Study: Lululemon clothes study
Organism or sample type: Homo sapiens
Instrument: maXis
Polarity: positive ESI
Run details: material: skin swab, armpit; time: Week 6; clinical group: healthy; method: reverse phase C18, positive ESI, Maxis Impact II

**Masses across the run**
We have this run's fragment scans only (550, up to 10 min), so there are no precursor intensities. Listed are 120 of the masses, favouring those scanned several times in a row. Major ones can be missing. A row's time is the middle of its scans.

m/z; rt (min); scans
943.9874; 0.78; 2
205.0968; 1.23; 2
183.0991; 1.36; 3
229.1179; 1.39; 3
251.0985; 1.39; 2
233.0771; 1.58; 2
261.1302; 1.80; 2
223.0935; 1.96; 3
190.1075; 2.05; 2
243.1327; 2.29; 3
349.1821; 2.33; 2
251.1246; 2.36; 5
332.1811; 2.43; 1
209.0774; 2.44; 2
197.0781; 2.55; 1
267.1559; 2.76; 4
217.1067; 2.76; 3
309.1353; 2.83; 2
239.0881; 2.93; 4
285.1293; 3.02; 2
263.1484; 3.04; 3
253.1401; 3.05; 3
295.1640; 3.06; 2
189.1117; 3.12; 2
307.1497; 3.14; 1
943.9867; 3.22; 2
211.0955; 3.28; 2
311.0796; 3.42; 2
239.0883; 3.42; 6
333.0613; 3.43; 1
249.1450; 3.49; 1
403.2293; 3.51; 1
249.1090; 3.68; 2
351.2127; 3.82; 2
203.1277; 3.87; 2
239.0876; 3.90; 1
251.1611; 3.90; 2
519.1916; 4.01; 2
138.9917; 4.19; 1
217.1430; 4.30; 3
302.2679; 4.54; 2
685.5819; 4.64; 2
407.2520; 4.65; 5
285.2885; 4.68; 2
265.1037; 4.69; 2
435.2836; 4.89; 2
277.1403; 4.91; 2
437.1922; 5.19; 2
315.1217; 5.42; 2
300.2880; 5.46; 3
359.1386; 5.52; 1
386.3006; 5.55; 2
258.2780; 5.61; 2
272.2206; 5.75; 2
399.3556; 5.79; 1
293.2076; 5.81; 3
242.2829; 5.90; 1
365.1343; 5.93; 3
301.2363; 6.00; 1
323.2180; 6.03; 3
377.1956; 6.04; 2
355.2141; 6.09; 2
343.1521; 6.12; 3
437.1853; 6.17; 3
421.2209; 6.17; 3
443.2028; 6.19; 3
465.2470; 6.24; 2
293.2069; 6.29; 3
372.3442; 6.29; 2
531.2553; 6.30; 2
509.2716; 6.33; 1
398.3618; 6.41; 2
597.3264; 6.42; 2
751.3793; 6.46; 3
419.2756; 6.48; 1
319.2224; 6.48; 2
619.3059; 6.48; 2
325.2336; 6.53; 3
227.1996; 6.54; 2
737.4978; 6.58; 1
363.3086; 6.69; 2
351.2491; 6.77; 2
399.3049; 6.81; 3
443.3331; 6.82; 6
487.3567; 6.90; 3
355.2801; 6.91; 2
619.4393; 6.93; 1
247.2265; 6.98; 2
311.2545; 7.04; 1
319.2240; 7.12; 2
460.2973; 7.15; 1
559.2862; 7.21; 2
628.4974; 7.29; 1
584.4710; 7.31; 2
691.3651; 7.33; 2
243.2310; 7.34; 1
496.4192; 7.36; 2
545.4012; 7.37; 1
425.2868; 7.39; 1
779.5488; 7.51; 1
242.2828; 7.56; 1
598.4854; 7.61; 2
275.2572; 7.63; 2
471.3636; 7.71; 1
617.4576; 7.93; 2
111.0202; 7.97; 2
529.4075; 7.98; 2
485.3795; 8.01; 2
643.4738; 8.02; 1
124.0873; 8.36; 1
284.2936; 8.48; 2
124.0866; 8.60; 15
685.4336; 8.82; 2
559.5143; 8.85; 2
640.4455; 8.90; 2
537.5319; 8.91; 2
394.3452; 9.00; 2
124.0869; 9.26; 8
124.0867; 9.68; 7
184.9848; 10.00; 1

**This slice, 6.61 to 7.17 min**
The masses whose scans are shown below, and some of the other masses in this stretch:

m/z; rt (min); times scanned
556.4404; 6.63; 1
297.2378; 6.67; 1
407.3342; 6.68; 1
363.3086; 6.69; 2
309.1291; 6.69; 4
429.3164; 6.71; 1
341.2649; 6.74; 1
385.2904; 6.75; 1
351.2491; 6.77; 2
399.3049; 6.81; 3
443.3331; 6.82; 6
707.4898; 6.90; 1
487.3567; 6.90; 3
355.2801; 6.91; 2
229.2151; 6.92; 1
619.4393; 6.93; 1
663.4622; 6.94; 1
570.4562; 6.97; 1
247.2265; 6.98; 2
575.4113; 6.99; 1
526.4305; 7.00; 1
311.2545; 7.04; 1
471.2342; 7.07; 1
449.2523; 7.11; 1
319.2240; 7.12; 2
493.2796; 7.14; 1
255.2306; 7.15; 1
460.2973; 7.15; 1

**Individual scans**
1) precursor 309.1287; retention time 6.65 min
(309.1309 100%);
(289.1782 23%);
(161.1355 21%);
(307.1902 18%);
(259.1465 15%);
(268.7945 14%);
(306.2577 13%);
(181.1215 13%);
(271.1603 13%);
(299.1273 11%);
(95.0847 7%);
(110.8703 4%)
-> Best ion formula, uncertain: C14H22NaO6+. Another ion of the same compound would help confirm this.

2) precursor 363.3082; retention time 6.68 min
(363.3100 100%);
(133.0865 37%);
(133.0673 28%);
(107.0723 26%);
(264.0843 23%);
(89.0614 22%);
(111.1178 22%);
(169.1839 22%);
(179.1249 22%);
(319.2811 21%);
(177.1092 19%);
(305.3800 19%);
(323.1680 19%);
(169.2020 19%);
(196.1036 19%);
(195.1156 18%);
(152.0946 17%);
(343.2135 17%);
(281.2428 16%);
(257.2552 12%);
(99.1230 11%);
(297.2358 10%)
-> The ion is C20H43O5+. This scan alone may not settle the call. Some main peaks are unassigned, so the spectrum may be mixed.

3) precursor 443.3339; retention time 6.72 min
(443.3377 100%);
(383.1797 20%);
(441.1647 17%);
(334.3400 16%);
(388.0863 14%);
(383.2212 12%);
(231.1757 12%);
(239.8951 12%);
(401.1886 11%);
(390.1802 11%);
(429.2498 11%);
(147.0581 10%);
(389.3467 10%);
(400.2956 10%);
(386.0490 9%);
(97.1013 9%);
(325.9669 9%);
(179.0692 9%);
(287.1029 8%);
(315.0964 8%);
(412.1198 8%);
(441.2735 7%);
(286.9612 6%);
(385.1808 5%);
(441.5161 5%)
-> The ion is C23H48NaO6+. Another ion of the same compound would help confirm this.

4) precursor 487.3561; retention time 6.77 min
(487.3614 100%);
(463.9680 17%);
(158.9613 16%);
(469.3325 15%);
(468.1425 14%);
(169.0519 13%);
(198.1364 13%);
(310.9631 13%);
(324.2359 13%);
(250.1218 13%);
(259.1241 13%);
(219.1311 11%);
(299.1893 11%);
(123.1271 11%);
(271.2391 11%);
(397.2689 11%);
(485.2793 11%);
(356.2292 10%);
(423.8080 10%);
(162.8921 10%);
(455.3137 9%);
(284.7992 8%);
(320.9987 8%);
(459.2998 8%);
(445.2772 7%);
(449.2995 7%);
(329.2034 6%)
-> The ion is C25H52NaO7+. Another ion of the same compound would help confirm this. Some main peaks are unassigned, so the spectrum may be mixed.

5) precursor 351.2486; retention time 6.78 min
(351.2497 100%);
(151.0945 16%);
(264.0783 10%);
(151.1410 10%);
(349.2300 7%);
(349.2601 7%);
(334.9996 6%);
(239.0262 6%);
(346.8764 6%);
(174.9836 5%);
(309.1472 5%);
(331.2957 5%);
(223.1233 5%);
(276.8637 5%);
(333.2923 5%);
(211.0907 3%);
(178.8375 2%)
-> The ion is C19H36NaO4+. Another ion of the same compound would help confirm this.

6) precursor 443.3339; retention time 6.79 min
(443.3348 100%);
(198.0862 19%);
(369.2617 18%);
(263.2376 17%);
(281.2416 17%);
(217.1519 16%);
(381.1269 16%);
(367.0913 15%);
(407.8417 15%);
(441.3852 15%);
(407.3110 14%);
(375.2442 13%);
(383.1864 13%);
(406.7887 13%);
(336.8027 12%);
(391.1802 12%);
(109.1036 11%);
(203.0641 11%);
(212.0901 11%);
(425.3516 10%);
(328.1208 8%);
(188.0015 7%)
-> Best ion formula, uncertain: C23H48NaO6+. Another ion of the same compound would help confirm this.

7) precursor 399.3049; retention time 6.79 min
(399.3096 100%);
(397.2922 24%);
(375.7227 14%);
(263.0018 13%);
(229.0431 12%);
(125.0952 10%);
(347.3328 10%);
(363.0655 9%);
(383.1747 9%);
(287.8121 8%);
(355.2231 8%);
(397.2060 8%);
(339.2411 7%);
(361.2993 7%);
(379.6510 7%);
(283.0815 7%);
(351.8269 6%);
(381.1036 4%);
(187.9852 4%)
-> Best ion formula, uncertain: C21H44NaO5+. Another ion of the same compound would help confirm this.

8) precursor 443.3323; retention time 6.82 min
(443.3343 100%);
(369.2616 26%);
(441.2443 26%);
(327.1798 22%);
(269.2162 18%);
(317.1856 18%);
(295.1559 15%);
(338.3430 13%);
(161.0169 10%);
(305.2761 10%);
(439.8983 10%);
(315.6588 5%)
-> Best ion formula, uncertain: C23H48NaO6+. Another ion of the same compound would help confirm this. Some main peaks are unassigned, so the spectrum may be mixed.

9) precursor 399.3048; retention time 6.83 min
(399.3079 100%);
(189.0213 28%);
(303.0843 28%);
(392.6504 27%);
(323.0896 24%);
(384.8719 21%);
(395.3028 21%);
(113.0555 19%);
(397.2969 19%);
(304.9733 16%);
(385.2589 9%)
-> Best ion formula, uncertain: C21H44NaO5+. Another ion of the same compound would help confirm this.

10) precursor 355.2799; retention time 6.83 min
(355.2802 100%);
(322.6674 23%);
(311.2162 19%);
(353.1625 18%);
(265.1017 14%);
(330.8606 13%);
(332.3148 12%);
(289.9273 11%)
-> Best ion formula, uncertain: C21H39O4+. This scan alone may not settle the call.

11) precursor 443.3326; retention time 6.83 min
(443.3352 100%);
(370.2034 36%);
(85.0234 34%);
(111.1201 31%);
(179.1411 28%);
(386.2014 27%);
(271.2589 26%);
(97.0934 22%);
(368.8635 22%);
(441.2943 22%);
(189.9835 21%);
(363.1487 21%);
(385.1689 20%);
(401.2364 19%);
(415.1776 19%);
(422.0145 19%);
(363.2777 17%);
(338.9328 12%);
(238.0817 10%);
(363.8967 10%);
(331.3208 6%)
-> Best ion formula, uncertain: C23H48NaO6+. Another ion of the same compound would help confirm this. Some main peaks are unassigned, so the spectrum may be mixed.

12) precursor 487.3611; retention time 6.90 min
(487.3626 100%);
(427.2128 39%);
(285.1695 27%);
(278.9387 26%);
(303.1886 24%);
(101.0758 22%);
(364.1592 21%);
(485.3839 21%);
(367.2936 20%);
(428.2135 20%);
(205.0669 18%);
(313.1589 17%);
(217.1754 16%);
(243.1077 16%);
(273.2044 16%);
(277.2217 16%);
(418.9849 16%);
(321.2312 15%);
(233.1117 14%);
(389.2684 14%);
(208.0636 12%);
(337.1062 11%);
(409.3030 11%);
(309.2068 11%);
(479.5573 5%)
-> Best ion formula, uncertain: C25H52NaO7+. Another ion of the same compound would help confirm this. Some main peaks are unassigned, so the spectrum may be mixed.

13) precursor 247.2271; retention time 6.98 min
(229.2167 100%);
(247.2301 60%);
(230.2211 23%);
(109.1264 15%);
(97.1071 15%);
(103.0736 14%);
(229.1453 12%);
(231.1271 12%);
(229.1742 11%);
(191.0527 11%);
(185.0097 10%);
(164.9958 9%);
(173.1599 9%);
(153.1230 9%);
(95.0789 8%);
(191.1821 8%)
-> Best ion formula, uncertain: C14H31O3+. This scan alone may not settle the call.
Assigned peaks:
  229.2167 = C14H29O2+ (loss of H2O)
  103.0736 = C5H11O2+

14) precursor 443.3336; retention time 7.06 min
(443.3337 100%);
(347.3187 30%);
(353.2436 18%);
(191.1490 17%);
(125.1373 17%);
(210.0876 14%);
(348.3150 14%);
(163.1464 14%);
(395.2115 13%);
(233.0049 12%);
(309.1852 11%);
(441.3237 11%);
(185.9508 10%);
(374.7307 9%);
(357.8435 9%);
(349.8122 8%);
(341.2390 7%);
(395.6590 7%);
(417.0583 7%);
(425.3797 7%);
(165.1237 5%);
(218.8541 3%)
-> Best ion formula, uncertain: C23H48NaO6+. Another ion of the same compound would help confirm this.

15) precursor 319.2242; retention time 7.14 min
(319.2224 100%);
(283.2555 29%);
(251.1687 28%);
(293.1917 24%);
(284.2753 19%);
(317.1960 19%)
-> Best ion formula, uncertain: C18H32NaO3+. Another ion of the same compound would help confirm this.

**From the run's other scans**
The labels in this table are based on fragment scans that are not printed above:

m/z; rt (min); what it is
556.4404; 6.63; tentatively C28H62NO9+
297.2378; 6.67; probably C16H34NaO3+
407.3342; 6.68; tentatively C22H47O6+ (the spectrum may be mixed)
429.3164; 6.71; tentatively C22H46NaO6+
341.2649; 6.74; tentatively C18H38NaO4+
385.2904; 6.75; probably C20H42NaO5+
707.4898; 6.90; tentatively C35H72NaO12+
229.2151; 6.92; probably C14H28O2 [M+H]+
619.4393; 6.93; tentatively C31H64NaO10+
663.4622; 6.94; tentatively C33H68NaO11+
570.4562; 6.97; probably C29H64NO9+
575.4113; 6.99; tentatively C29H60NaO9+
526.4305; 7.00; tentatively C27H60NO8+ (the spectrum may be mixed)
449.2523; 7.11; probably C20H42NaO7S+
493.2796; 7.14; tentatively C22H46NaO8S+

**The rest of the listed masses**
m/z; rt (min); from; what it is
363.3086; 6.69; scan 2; probably C20H43O5+ (the spectrum may be mixed)
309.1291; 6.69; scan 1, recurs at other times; tentatively C14H22NaO6+ (perhaps background, or a peak's tail)
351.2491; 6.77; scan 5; probably C19H36NaO4+
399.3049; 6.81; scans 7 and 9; tentatively C21H44NaO5+, in a PEG-type series, so probably a contaminant
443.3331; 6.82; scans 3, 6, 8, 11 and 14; probably C23H48NaO6+, in a PEG-type series, so probably a contaminant
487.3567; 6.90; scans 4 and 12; probably C25H52NaO7+ (the spectrum may be mixed), in a PEG-type series, so probably a contaminant
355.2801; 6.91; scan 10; tentatively C21H39O4+, in a PEG-type series, so probably a contaminant
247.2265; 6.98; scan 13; tentatively C14H31O3+
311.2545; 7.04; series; probably a PEG-type polymer or detergent, one of a series with steps of C2H4O
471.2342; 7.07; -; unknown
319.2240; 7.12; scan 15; tentatively C18H32NaO3+
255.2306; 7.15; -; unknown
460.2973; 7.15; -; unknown